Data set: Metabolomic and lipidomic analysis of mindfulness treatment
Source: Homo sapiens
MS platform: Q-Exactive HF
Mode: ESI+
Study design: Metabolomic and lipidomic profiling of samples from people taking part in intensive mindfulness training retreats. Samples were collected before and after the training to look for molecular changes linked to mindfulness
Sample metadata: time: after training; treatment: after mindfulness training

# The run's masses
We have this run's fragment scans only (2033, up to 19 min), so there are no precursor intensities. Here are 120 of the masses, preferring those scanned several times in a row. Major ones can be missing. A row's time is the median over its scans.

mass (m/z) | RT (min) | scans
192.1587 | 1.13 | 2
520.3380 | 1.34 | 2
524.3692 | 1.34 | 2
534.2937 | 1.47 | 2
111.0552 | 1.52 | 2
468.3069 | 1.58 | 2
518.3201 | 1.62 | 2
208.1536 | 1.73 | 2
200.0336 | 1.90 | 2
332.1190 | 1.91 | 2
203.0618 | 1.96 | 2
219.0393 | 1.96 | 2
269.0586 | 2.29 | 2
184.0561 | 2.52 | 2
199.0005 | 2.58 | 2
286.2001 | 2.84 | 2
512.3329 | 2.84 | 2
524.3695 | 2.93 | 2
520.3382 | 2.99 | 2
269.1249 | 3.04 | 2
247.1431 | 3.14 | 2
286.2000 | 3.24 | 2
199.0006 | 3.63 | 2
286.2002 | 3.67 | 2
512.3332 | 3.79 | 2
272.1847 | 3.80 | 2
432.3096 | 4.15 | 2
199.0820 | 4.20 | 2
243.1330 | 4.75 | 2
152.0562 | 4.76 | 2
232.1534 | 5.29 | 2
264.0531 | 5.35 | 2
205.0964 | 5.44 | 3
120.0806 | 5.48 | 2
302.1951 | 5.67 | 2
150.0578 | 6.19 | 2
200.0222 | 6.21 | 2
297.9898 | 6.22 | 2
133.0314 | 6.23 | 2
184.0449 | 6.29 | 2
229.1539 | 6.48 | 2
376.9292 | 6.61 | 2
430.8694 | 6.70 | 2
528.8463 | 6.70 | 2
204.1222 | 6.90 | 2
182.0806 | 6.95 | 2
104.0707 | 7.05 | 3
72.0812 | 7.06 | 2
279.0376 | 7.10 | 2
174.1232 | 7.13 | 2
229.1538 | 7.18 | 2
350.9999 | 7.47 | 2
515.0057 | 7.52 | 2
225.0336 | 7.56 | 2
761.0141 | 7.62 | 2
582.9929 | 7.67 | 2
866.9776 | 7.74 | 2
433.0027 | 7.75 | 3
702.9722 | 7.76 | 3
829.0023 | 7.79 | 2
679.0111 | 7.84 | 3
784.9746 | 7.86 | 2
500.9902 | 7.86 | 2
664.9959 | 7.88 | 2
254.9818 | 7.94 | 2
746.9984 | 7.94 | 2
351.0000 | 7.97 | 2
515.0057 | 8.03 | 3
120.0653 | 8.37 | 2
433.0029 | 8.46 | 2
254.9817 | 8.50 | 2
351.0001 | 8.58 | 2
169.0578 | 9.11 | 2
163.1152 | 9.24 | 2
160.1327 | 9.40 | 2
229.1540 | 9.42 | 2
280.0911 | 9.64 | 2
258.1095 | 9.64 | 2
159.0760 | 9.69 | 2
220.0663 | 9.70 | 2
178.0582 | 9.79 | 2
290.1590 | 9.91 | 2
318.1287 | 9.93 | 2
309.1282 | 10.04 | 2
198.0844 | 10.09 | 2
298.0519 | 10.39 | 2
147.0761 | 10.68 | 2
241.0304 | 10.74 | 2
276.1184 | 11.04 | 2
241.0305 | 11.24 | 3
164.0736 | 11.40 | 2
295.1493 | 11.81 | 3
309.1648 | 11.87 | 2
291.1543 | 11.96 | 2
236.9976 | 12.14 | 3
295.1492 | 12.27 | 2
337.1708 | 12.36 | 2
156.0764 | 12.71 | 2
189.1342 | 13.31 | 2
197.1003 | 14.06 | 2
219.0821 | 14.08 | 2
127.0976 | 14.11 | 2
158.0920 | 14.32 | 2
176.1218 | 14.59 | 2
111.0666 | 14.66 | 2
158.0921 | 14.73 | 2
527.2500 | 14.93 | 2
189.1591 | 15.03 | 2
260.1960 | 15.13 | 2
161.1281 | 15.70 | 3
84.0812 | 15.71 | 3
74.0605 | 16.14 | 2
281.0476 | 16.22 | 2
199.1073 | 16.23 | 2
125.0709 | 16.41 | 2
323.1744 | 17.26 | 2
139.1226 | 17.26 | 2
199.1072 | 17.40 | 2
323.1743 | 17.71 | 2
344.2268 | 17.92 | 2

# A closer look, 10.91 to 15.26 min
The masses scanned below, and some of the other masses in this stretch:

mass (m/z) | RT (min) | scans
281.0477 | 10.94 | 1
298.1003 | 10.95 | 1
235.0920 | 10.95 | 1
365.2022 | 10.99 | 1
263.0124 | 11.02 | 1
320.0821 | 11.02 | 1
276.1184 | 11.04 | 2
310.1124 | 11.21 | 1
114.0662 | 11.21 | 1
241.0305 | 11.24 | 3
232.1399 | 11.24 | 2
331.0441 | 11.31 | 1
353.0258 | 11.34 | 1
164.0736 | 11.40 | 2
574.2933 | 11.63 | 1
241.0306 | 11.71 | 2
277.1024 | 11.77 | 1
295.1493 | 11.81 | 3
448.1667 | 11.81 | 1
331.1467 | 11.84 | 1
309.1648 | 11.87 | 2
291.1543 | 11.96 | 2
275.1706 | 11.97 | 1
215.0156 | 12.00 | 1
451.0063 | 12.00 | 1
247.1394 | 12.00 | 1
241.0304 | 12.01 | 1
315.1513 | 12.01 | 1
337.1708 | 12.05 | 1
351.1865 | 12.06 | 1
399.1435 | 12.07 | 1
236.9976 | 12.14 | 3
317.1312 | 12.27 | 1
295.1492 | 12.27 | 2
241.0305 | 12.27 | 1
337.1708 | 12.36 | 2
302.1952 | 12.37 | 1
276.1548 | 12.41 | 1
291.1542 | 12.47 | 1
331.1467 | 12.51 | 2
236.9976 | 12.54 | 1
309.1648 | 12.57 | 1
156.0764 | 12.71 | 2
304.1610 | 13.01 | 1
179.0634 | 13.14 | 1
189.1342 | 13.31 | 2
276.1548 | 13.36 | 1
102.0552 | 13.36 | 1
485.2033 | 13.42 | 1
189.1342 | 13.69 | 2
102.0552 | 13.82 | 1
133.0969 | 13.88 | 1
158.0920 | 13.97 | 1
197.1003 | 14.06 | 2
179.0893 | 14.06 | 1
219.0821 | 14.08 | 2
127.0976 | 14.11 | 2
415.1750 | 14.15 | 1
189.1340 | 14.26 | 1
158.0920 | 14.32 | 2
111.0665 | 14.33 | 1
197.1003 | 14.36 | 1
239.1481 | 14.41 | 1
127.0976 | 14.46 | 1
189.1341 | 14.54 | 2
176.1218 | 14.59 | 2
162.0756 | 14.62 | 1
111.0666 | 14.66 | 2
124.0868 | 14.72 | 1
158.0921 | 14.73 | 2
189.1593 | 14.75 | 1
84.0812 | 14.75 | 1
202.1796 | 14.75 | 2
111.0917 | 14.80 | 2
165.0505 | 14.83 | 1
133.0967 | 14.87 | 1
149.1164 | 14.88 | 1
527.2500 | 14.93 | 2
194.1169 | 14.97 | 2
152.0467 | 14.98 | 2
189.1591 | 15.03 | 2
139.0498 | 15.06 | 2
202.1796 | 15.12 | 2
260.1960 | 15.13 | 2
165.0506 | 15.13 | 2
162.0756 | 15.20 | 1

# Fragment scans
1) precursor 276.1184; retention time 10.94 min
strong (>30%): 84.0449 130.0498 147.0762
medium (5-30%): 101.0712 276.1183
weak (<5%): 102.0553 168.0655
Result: [M+H]+ of gamma-Glutamylglutamine (C10H17N3O6); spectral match. NC(=O)CCC(NC(=O)CCC(N)C(=O)O)C(=O)O Alternative with the same formula: Glu-Gln (NC(=O)CCC(NC(=O)C(N)CCC(=O)O)C(=O)O). Compound class: Organic acids and derivatives > Carboxylic acids and derivatives.
Fragment ions: 84.0449 C4H6NO+ (C6H12N2O5 lost); 101.0712 C4H9N2O+ (C6H9NO5 lost); 102.0553 C4H8NO2+ (C6H10N2O4 lost); 130.0498 C5H8NO3+ (C5H10N2O3 lost); 147.0762 C5H11N2O3+ (C5H7NO3 lost); 168.0655 C8H10NO3+ (C2H8N2O3 lost); 276.1183 precursor

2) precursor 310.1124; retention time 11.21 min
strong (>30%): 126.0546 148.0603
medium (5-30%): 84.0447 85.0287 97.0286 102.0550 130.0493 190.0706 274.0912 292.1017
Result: C11H20NO9+; most likely C11H19NO9 as [M+H]+. No structure assigned. Confidence 0.94.
Chance of each structure for C11H19NO9 [M+H]+: O=CC(NC(CCC(=O)O)C(=O)O)C(O)C(O)C(O)CO: 0.18; O=C(O)CCC(NC1OC(CO)C(O)C(O)C1O)C(=O)O: 0.10; NC(CCC(=O)OC1OC(CO)C(O)C(O)C1O)C(=O)O: 0.08; O=C(O)CCC(NC1(CO)OC(CO)C(O)C1O)C(=O)O: 0.04; other: 0.60
Fragment ions: 84.0447 C4H6NO+; 85.0287 C4H5O2+; 97.0286 C5H5O2+; 102.0550 C4H8NO2+; 126.0546 C6H8NO2+ (C5H12O7 lost); 130.0493 C5H8NO3+ (C6H12O6 lost); 148.0603 C5H10NO4+ (C6H10O5 lost); 190.0706 C7H12NO5+ (C4H8O4 lost); 274.0912 C11H16NO7+ (2 H2O lost); 292.1017 C11H18NO8+ (H2O lost)

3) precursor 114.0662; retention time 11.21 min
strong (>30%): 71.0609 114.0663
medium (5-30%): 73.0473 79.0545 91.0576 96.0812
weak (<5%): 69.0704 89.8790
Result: Mass differences fit HNCO to 71.0609. By mass alone: 71.0609 C3H7N2+.

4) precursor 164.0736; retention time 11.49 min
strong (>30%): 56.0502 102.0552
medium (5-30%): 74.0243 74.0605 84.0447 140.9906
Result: C6H14NO2S, seen as [M]+. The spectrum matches S-methylmethionine, C[S+](C)CCC(N)C(=O)O (MSI level 2). Compound class: Organic acids and derivatives / Carboxylic acids and derivatives.
Fragment ions: 56.0502 C3H6N+ (C3H8O2S lost); 74.0243 C2H4NO2+ (C4H10S lost); 74.0605 C3H8NO+ (C3H6OS lost); 84.0447 C4H6NO+; 102.0552 C4H8NO2+ (C2H6S lost)

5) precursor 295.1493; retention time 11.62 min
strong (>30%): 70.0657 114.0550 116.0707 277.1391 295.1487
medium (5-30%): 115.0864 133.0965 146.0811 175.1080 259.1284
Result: C11H23N2O7+; most likely C11H22N2O7 as [M+H]+. No structure assigned. Confidence 0.98.
Fragment ions: 70.0657 C4H8N+; 114.0550 C5H8NO2+ (C6H15NO5 lost); 115.0864 C5H11N2O+ (C6H12O6 lost); 116.0707 C5H10NO2+ (C6H13NO5 lost); 133.0965 C5H13N2O2+ (C6H10O5 lost); 146.0811 C6H12NO3+ (C5H11NO4 lost); 175.1080 C7H15N2O3+ (C4H8O4 lost); 259.1284 C11H19N2O5+ (2 H2O lost); 277.1391 C11H21N2O6+ (H2O lost); 295.1487 precursor

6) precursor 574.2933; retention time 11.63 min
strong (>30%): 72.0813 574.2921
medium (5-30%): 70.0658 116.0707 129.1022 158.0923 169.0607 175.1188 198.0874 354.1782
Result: C22H40N9O9+; most likely C22H39N9O9 as [M+H]+. No structure assigned. Confidence 0.97. Likely class: Polypeptides.
Fragment ions: 70.0658 C4H8N+; 72.0813 C4H10N+; 116.0707 C5H10NO2+; 129.1022 C6H13N2O+; 158.0923 C6H12N3O2+; 169.0607 C7H9N2O3+; 175.1188 C6H15N4O2+; 198.0874 C8H12N3O3+; 354.1782 C15H24N5O5+; 574.2921 precursor

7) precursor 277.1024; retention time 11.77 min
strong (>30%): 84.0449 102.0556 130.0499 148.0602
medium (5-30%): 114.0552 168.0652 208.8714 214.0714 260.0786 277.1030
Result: [M+H]+, C10H16N2O7, NC(CCC(=O)NC(CCC(=O)O)C(=O)O)C(=O)O, .gamma.-Glutamyl-L-glutamic Acid [level 2] A positional isomer or stereoisomer could give the same spectrum.
Fragment ions: 84.0449 C4H6NO+ (C6H11NO6 lost); 102.0556 C4H8NO2+ (C6H9NO5 lost); 130.0499 C5H8NO3+ (C5H9NO4 lost); 148.0602 C5H10NO4+ (C5H7NO3 lost); 168.0652 C8H10NO3+ (C2H7NO4 lost); 214.0714 C9H12NO5+ (CH5NO2 lost); 277.1030 precursor

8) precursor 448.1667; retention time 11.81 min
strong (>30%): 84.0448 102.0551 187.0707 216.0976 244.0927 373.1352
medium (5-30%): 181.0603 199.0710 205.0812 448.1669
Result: C16H26N5O10+; most likely C16H25N5O10 as [M+H]+. No structure assigned. Confidence 0.99. Likely class: Polypeptides.
Chance of each structure for C16H25N5O10 [M+H]+: NC(=O)CC(N)C(=O)NC(CCC(=O)O)C(=O)NC(CCC(=O)O)C(=O)NCC(=O)O (in silico): 0.17; other: 0.83
Fragment ions: 84.0448 C4H6NO+; 102.0551 C4H8NO2+; 181.0603 C8H9N2O3+; 187.0707 C7H11N2O4+; 199.0710 C8H11N2O4+; 205.0812 C7H13N2O5+; 216.0976 C8H14N3O4+; 244.0927 C9H14N3O5+; 373.1352 C14H21N4O8+ (C2H5NO2 lost); 448.1669 precursor

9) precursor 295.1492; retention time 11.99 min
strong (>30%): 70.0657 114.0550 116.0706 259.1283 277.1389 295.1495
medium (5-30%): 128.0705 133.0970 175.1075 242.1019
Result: C11H23N2O7+; most likely C11H22N2O7 as [M+H]+. No structure assigned. Confidence 0.98.
Fragment ions: 70.0657 C4H8N+; 114.0550 C5H8NO2+ (C6H15NO5 lost); 116.0706 C5H10NO2+ (C6H13NO5 lost); 128.0705 C6H10NO2+ (C5H13NO5 lost); 133.0970 C5H13N2O2+ (C6H10O5 lost); 175.1075 C7H15N2O3+ (C4H8O4 lost); 242.1019 C11H16NO5+ (2 H2O + NH3 lost); 259.1283 C11H19N2O5+ (2 H2O lost); 277.1389 C11H21N2O6+ (H2O lost); 295.1495 precursor

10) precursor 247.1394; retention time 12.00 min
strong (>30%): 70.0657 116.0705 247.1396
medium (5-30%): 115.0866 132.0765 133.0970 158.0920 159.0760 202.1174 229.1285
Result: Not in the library, but it fragments like Targinine (CNC(=N)NCCCC(N)C(=O)O) offset by +58.0055 = +C2H2O2. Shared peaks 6, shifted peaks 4. So [M+H]+ of C9H18N4O4. The link is tentative.
Fragment ions: 70.0657 C4H8N+ (C5H11N3O4 lost); 115.0866 C5H11N2O+ (C4H8N2O3 lost); 116.0705 C5H10NO2+ (C4H9N3O2 lost); 132.0765 C4H10N3O2+ (C5H9NO2 lost); 133.0970 C5H13N2O2+ (C4H6N2O2 lost); 158.0920 C6H12N3O2+ (C3H7NO2 lost); 247.1396 precursor

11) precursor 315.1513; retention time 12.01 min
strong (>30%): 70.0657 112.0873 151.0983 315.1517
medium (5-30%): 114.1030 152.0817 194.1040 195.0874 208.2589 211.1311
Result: By mass alone: 70.0657 C4H8N+.

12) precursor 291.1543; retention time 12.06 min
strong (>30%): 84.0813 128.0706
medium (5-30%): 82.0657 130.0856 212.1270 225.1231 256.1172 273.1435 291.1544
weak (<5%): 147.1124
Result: Composition C12H23N2O6+; not identified further. Confidence 1.00. Likely class: Carboxylic acids and derivatives.
Fragment ions: 82.0657 C5H8N+; 84.0813 C5H10N+; 128.0706 C6H10NO2+ (C6H13NO4 lost); 130.0856 C6H12NO2+ (C6H11NO4 lost); 147.1124 C6H15N2O2+ (C6H8O4 lost); 225.1231 C11H17N2O3+; 256.1172 C12H18NO5+ (H2O + NH3 lost); 273.1435 C12H21N2O5+ (H2O lost); 291.1544 precursor

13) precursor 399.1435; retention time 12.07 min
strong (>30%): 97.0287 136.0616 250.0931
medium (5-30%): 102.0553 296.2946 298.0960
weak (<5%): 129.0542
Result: [M+H]+ of S-adenosyl-L-methionine (C15H22N6O5S); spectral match. C[S+](CCC(N)C(=O)[O-])CC1OC(n2cnc3c(N)ncnc32)C(O)C1O.
Fragment ions: 97.0287 C5H5O2+; 102.0553 C4H8NO2+; 136.0616 C5H6N5+ protonated adenine; 250.0931 C10H12N5O3+ (C5H11NO2S lost); 298.0960 C11H16N5O3S+ (C4H7NO2 lost)

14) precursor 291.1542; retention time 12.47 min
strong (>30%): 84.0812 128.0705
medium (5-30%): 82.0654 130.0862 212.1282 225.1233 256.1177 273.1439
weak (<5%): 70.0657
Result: Composition C12H23N2O6+; not identified further. Confidence 1.00. Likely class: Carboxylic acids and derivatives.
Fragment ions: 70.0657 C4H8N+; 82.0654 C5H8N+; 84.0812 C5H10N+; 128.0705 C6H10NO2+ (C6H13NO4 lost); 130.0862 C6H12NO2+ (C6H11NO4 lost); 212.1282 C11H18NO3+ (CH5NO3 lost); 225.1233 C11H17N2O3+; 256.1177 C12H18NO5+ (H2O + NH3 lost); 273.1439 C12H21N2O5+ (H2O lost)

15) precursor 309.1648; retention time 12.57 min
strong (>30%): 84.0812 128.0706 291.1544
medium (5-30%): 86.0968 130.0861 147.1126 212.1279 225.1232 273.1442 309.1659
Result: Formula C12H24N2O7, ion [M+H]+. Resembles fructosyl-lysine (NC(CCCCNCC(=O)C(O)C(O)C(O)CO)C(=O)O) but not peak for peak; possibly an isomer. Class: Organic acids and derivatives > Carboxylic acids and derivatives.
Fragment ions: 84.0812 C5H10N+; 86.0968 C5H12N+; 128.0706 C6H10NO2+ (C6H15NO5 lost); 130.0861 C6H12NO2+ (C6H13NO5 lost); 147.1126 C6H15N2O2+ (C6H10O5 lost); 212.1279 C11H18NO3+; 225.1232 C11H17N2O3+; 273.1442 C12H21N2O5+ (2 H2O lost); 291.1544 C12H23N2O6+ (H2O lost); 309.1659 precursor

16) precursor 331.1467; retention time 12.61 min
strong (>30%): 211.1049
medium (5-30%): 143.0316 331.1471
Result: Comes out with scan 15, and the two masses fit one molecule, C12H24N2O7, as [M+H]+ there and [M+Na]+ here. The ion is then C12H24N2NaO7+.
Chance of each structure for C12H24N2O7 [M+Na]+: NC(CCCCNC(C=O)C(O)C(O)C(O)CO)C(=O)O: 0.16; NC(CCCCNC1OC(CO)C(O)C(O)C1O)C(=O)O: 0.08; NCCCCC(NC(C=O)C(O)C(O)C(O)CO)C(=O)O (in silico): 0.05; Glucoselysine, NC(CCCCNC1C(O)OC(CO)C(O)C1O)C(=O)O: 0.03; other: 0.68
Fragment ions: 143.0316 C4H8NaO4+ (C8H16N2O3 lost); 211.1049 C8H16N2NaO3+ (C4H8O4 lost); 331.1471 precursor

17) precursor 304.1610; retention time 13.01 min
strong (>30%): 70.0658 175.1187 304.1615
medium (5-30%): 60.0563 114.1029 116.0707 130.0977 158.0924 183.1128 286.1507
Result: C11H22N5O5+; most likely C11H21N5O5 as [M+H]+. No structure assigned. Confidence 0.99.
Chance of each structure for C11H21N5O5 [M+H]+: gamma-Glutamylarginine, N=C(N)NCCCC(NC(=O)CCC(N)C(=O)O)C(=O)O: 0.45; other: 0.55
Fragment ions: 70.0658 C4H8N+; 114.1029 C5H12N3+ (C6H10N2O5 lost); 116.0707 C5H10NO2+ (C6H12N4O3 lost); 130.0977 C5H12N3O+ (C6H10N2O4 lost); 158.0924 C6H12N3O2+ (C5H10N2O3 lost); 175.1187 C6H15N4O2+ (C5H7NO3 lost); 183.1128 C9H15N2O2+ (C2H7N3O3 lost); 286.1507 C11H20N5O4+ (H2O lost); 304.1615 precursor

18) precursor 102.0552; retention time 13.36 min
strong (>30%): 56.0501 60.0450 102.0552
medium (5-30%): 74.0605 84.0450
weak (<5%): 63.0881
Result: Composition C4H8NO2+; not identified further. Confidence 0.92.
Fragment ions: 56.0501 C3H6N+ (CH2O2 lost); 60.0450 C2H6NO+ (C2H2O lost); 74.0605 C3H8NO+ (CO lost); 84.0450 C4H6NO+ (H2O lost); 102.0552 precursor

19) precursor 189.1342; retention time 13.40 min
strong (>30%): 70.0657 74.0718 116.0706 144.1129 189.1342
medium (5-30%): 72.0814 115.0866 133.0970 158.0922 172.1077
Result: Neutral formula C7H16N4O2 ([M+H]+); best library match Targinine, SMILES CNC(=N)NCCCC(N)C(=O)O. Isomers are not excluded.
Fragment ions: 70.0657 C4H8N+ (C3H9N3O2 lost); 72.0814 C4H10N+ (C3H7N3O2 lost); 115.0866 C5H11N2O+ (C2H6N2O lost); 116.0706 C5H10NO2+ (C2H7N3 lost); 133.0970 C5H13N2O2+ (C2H4N2 lost); 144.1129 C6H14N3O+ (CH3NO lost); 158.0922 C6H12N3O2+ (CH5N lost); 172.1077 C7H14N3O2+ (NH3 lost); 189.1342 precursor

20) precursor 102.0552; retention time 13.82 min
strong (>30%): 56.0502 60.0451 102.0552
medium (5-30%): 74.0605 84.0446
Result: Composition C4H8NO2+; not identified further. Confidence 0.92.
Fragment ions: 56.0502 C3H6N+ (CH2O2 lost); 60.0451 C2H6NO+ (C2H2O lost); 74.0605 C3H8NO+ (CO lost); 84.0446 C4H6NO+ (H2O lost); 102.0552 precursor

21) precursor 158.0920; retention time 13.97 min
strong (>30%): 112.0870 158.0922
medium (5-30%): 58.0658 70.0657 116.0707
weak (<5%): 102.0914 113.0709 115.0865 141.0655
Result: Composition C6H12N3O2+; not identified further. Possibly formed in the source. Confidence 1.00.
Fragment ions: 58.0658 C3H8N+ (C3H4N2O2 lost); 70.0657 C4H8N+ (C2H4N2O2 lost); 102.0914 C5H12NO+ (CN2O lost); 112.0870 C5H10N3+ (CH2O2 lost); 113.0709 C5H9N2O+ (CH3NO lost); 115.0865 C5H11N2O+ (HNCO lost); 116.0707 C5H10NO2+ (CH2N2 lost); 141.0655 C6H9N2O2+ (NH3 lost); 158.0922 precursor

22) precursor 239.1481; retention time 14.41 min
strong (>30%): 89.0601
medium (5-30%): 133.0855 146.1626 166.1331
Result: Tentatively pentaethylene glycol, OCCOCCOCCOCCOCCO (C10H22O6, [M+H]+). Confidence 0.52.
Chance of each structure for C10H22O6 [M+H]+: pentaethylene glycol, OCCOCCOCCOCCOCCO: 0.52; other: 0.48
Fragment ions: 89.0601 C4H9O2+ (C6H14O4 lost); 133.0855 C6H13O3+ (C4H10O3 lost)

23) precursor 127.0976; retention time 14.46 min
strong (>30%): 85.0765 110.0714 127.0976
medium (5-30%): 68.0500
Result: C5H11N4+; most likely C5H10N4 as [M+H]+. No structure assigned. Confidence 0.87. Likely class: Organonitrogen compounds.
Chance of each structure for C5H10N4 [M+H]+: 2-(3-cyanopropyl)guanidine, N#CCCCN=C(N)N: 0.49; 5,6-dihydro-1H-pyridazine-2-carboximidamide, N=C(N)N1C=CCCN1: 0.04; other: 0.47
Fragment ions: 68.0500 C4H6N+ (CH5N3 lost); 85.0765 C4H9N2+ (CH2N2 lost); 110.0714 C5H8N3+ (NH3 lost); 127.0976 precursor

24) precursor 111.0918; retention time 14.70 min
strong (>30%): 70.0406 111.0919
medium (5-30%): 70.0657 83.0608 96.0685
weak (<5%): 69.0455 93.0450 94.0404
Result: Tentative composition C6H11N2+.

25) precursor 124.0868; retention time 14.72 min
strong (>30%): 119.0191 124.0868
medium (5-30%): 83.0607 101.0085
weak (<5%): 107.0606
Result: Tentative composition C6H10N3+. This spectrum alone may not be enough to confirm it.

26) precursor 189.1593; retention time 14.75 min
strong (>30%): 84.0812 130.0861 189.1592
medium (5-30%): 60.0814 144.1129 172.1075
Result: Composition C9H21N2O2+; not identified further. Confidence 1.00. Likely class: Carboxylic acids and derivatives.
Fragment ions: 60.0814 C3H10N+ (C6H11NO2 lost); 84.0812 C5H10N+ (C4H11NO2 lost); 130.0861 C6H12NO2+ (C3H9N lost); 189.1592 precursor

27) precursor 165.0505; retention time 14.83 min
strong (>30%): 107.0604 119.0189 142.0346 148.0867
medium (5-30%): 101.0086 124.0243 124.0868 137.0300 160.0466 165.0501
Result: Likely magnesium adduct ion: MgC6H9N2O2+. Confidence 0.51.

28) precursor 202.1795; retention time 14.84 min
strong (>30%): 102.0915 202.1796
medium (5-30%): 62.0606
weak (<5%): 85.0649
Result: [M+H]+ of C11H23NO2; a weak lead is 4-Hydroxy-1-(2-hydroxyethyl)-2,2,6,6-tetramethylpiperidine, CC1(C)CC(O)CC(C)(C)N1CCO or something close to it. Confidence 0.53. Likely class: Piperidines.
Chance of each structure for C11H23NO2 [M+H]+: 4-Hydroxy-1-(2-hydroxyethyl)-2,2,6,6-tetramethylpiperidine, CC1(C)CC(O)CC(C)(C)N1CCO: 0.39; 1-(2-hydroxyethyl)-2,2,5,6-tetramethylpiperidin-4-ol, CC1C(O)CC(C)(C)N(CCO)C1C: 0.04; 1-(2-hydroxyethyl)-2,2,5,5-tetramethylpiperidin-4-ol, CC1(C)CN(CCO)C(C)(C)CC1O: 0.04; other: 0.53
Fragment ions: 62.0606 C2H8NO+ (C9H16O lost); 85.0649 C5H9O+ (C6H15NO lost); 102.0915 C5H12NO+ (C6H12O lost); 202.1796 precursor

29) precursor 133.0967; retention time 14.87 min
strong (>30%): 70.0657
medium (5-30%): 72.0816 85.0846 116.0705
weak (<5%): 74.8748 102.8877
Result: C5H13N2O2+; most likely C5H12N2O2 as [M+H]+. No structure assigned. Confidence 0.86. Likely class: Carboxylic acids and derivatives.
Fragment ions: 70.0657 C4H8N+ (CH5NO2 lost); 72.0816 C4H10N+ (CH3NO2 lost); 116.0705 C5H10NO2+ (NH3 lost)

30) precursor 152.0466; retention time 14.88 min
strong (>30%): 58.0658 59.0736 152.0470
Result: By mass alone: 58.0658 C3H8N+. Candidate ion formulas, none certain: C4H11NO3P+ 0.52.

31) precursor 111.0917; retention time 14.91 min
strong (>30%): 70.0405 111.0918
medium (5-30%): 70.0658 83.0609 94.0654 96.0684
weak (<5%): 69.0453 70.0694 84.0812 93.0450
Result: Tentative composition C6H11N2+. Confidence 0.80.
Fragment ions: 69.0453 C3H5N2+ (C3H6 lost); 70.0658 C4H8N+ (C2H3N lost); 83.0609 C4H7N2+ (C2H4 lost); 84.0812 C5H10N+ (HCN lost); 94.0654 C6H8N+ (NH3 lost); 111.0918 precursor

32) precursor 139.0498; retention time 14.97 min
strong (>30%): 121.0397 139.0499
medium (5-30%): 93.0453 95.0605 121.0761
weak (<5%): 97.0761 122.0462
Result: [M+H]+ of C6H6N2O2; probably Urocanic acid, O=C(O)C=Cc1cnc[nH]1 or a near isomer. Confidence 0.74. Likely class: Azoles.
Chance of each structure for C6H6N2O2 [M+H]+: Urocanic acid, O=C(O)C=Cc1cnc[nH]1: 0.50; other: 0.50
Fragment ions: 93.0453 C5H5N2+ (CH2O2 lost); 95.0605 C5H7N2+ (CO2 lost); 121.0397 C6H5N2O+ (H2O lost); 139.0499 precursor

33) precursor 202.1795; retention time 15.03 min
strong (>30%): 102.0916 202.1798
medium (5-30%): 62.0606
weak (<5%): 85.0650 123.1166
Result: [M+H]+ of C11H23NO2; a weak lead is 4-Hydroxy-1-(2-hydroxyethyl)-2,2,6,6-tetramethylpiperidine, CC1(C)CC(O)CC(C)(C)N1CCO or something close to it. Confidence 0.53.
Chance of each structure for C11H23NO2 [M+H]+: 4-Hydroxy-1-(2-hydroxyethyl)-2,2,6,6-tetramethylpiperidine, CC1(C)CC(O)CC(C)(C)N1CCO: 0.39; 1-(2-hydroxyethyl)-2,2,5,6-tetramethylpiperidin-4-ol, CC1C(O)CC(C)(C)N(CCO)C1C: 0.04; 1-(2-hydroxyethyl)-2,2,5,5-tetramethylpiperidin-4-ol, CC1(C)CN(CCO)C(C)(C)CC1O: 0.04; other: 0.53
Fragment ions: 62.0606 C2H8NO+ (C9H16O lost); 85.0650 C5H9O+ (C6H15NO lost); 102.0916 C5H12NO+ (C6H12O lost); 123.1166 C9H15+; 202.1798 precursor

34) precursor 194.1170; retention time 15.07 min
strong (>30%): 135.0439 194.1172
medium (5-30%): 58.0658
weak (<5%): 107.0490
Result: Tentatively (4-carboxyphenyl)methyl-trimethylazanium, C[N+](C)(C)Cc1ccc(C(=O)O)cc1 (C11H16NO2, [M]+). Confidence 0.58.
Chance of each structure for C11H16NO2 [M]+: (4-carboxyphenyl)methyl-trimethylazanium, C[N+](C)(C)Cc1ccc(C(=O)O)cc1: 0.58; (3-carboxyphenyl)methyl-trimethylazanium, C[N+](C)(C)Cc1cccc(C(=O)O)c1: 0.06; other: 0.36
Fragment ions: 58.0658 C3H8N+ (C8H8O2 lost); 107.0490 C7H7O+ (C4H9NO lost); 135.0439 C8H7O2+ (C3H9N lost); 194.1172 precursor

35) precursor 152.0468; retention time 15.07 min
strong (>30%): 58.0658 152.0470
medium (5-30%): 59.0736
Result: By mass alone: 58.0658 C3H8N+. Candidate ion formulas, none certain: C4H11NO3P+ 0.31.

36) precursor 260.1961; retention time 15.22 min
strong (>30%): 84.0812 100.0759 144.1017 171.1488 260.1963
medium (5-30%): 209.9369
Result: C12H26N3O3+; most likely C12H25N3O3 as [M+H]+. No structure assigned. Confidence 0.99. Likely class: Carboxylic acids and derivatives.
Chance of each structure for C12H25N3O3 [M+H]+: CC(=O)NCCCNCCCCNCCC(=O)O (in silico): 0.22; other: 0.78
Fragment ions: 84.0812 C5H10N+ (C7H16N2O3 lost); 100.0759 C5H10NO+ (C7H16N2O2 lost); 144.1017 C7H14NO2+ (C5H12N2O lost); 171.1488 C9H19N2O+ (C3H7NO2 lost); 260.1963 precursor

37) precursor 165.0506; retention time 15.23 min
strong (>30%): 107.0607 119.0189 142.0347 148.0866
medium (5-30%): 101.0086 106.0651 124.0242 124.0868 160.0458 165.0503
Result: Likely magnesium adduct ion: MgC6H9N2O2+. Confidence 0.51.

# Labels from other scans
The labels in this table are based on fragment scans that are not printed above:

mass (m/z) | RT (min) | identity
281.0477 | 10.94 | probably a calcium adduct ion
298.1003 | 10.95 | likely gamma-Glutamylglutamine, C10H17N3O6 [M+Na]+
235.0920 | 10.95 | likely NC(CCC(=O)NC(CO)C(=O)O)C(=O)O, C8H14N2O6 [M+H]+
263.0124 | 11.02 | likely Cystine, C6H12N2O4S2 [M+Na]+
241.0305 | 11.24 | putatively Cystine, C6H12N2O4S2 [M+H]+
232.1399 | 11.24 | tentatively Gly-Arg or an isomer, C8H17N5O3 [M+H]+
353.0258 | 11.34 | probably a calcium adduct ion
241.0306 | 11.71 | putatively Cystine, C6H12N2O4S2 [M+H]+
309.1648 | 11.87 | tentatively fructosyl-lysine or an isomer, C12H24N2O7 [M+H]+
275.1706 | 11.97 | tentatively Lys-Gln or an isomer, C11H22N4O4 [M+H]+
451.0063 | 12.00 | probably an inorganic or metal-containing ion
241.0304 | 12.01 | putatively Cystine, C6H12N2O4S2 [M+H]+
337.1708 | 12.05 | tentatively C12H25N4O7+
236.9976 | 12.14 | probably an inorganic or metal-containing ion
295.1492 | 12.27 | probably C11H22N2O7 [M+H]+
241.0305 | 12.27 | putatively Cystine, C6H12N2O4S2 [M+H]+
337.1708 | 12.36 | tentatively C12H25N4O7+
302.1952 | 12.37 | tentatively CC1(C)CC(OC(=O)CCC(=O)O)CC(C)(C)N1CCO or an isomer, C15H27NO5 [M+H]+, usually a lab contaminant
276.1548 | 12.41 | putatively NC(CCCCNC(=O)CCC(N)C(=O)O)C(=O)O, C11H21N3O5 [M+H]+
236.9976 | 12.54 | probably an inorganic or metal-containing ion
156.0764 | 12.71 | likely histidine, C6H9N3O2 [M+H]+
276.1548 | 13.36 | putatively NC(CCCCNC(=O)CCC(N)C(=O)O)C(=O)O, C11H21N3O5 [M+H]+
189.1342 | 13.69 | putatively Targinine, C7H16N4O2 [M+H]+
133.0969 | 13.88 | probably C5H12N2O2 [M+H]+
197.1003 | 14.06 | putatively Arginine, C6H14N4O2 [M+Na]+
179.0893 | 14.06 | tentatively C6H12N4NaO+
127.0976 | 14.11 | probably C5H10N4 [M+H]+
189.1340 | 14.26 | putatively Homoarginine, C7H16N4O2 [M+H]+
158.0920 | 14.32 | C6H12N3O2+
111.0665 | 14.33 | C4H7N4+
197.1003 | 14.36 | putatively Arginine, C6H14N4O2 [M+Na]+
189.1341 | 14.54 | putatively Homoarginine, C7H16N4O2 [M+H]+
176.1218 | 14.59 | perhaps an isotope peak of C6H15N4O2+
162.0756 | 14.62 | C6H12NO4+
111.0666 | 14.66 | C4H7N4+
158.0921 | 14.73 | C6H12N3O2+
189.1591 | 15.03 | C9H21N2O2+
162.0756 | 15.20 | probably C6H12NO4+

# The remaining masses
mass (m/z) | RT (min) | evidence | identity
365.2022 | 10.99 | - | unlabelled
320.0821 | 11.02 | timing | probably [M+2Na-H]+ of the molecule that gives 276.1184 (putatively gamma-Glutamylglutamine or an isomer)
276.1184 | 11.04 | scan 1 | putatively gamma-Glutamylglutamine or an isomer, C10H17N3O6 [M+H]+
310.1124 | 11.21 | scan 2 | probably C11H19NO9 [M+H]+
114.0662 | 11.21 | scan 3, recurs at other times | unlabelled (perhaps background, or a peak's tail)
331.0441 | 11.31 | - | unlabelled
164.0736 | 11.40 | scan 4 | putatively S-methylmethionine, C6H14NO2S [M]+
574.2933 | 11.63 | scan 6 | probably C22H39N9O9 [M+H]+
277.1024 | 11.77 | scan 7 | putatively .gamma.-Glutamyl-L-glutamic Acid, C10H16N2O7 [M+H]+
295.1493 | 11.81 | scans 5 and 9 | probably C11H22N2O7 [M+H]+
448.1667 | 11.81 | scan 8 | probably C16H25N5O10 [M+H]+
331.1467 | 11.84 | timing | probably [M+Na]+ of the molecule that gives 309.1648 (tentatively fructosyl-lysine or an isomer)
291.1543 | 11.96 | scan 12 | C12H23N2O6+
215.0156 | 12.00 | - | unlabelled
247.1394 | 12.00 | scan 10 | probably C9H18N4O4 [M+H]+
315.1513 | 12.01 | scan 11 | unlabelled
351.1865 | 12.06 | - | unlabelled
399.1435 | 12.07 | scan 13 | putatively S-adenosyl-L-methionine, C15H22N6O5S [M+H]+
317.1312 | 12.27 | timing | probably [M+Na]+ of the molecule that gives 295.1492 (C11H22N2O7)
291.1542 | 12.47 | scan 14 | C12H23N2O6+
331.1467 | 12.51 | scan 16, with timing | probably [M+Na]+ of the molecule that gives 309.1648 (tentatively fructosyl-lysine or an isomer)
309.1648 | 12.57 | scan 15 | tentatively fructosyl-lysine or an isomer, C12H24N2O7 [M+H]+
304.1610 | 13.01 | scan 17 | probably C11H21N5O5 [M+H]+
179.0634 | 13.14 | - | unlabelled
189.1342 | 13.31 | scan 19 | putatively Targinine, C7H16N4O2 [M+H]+
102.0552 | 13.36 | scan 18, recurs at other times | C4H8NO2+ (perhaps background, or a peak's tail)
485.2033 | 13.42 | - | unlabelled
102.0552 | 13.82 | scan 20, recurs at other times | C4H8NO2+ (perhaps background, or a peak's tail)
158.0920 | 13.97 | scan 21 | C6H12N3O2+
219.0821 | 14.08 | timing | probably [M+2Na-H]+ of the molecule that gives 197.1003 (putatively Arginine)
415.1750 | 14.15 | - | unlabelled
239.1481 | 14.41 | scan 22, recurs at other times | tentatively pentaethylene glycol, C10H22O6 [M+H]+, usually a lab contaminant (perhaps background, or a peak's tail)
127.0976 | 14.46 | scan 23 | probably C5H10N4 [M+H]+
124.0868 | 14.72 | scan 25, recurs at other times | tentatively C6H10N3+ (perhaps background, or a peak's tail)
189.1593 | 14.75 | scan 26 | C9H21N2O2+
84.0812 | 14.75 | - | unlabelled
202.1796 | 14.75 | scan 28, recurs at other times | tentatively 4-Hydroxy-1-(2-hydroxyethyl)-2,2,6,6-tetramethylpiperidine or an isomer, C11H23NO2 [M+H]+, usually a lab contaminant (perhaps background, or a peak's tail)
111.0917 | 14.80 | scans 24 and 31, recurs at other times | tentatively C6H11N2+ (perhaps background, or a peak's tail)
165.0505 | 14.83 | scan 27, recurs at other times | probably a magnesium adduct ion (perhaps background, or a peak's tail)
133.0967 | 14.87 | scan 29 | probably C5H12N2O2 [M+H]+
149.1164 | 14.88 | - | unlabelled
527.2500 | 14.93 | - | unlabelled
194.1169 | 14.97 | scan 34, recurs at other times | tentatively (4-carboxyphenyl)methyl-trimethylazanium, C11H16NO2 [M]+, usually a lab contaminant (perhaps background, or a peak's tail)
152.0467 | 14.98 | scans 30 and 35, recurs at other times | unlabelled (perhaps background, or a peak's tail)
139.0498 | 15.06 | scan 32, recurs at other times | likely Urocanic acid or an isomer, C6H6N2O2 [M+H]+ (perhaps background, or a peak's tail)
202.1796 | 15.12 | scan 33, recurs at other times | tentatively 4-Hydroxy-1-(2-hydroxyethyl)-2,2,6,6-tetramethylpiperidine or an isomer, C11H23NO2 [M+H]+, usually a lab contaminant (perhaps background, or a peak's tail)
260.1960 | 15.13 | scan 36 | probably C12H25N3O3 [M+H]+
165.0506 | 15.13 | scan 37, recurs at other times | probably a magnesium adduct ion (perhaps background, or a peak's tail)

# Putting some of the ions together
- At 11.04 min, 2 masses probably come from one molecule, putatively gamma-Glutamylglutamine or an isomer (C10H17N3O6): 276.1184 [M+H]+ and 320.0821 [M+2Na-H]+.
- At 11.87 min, 2 masses probably come from one molecule, tentatively fructosyl-lysine or an isomer (C12H24N2O7): 309.1648 [M+H]+ and 331.1467 [M+Na]+.
- At 12.27 min, 2 masses probably come from one molecule, C11H22N2O7: 295.1492 [M+H]+ and 317.1312 [M+Na]+.
- At 12.57 min, 2 masses probably come from one molecule, tentatively fructosyl-lysine or an isomer (C12H24N2O7): 309.1648 [M+H]+ and 331.1467 [M+Na]+.
- At 14.06 min, 2 masses probably come from one molecule, putatively Arginine (C6H14N4O2): 197.1003 [M+Na]+ and 219.0821 [M+2Na-H]+.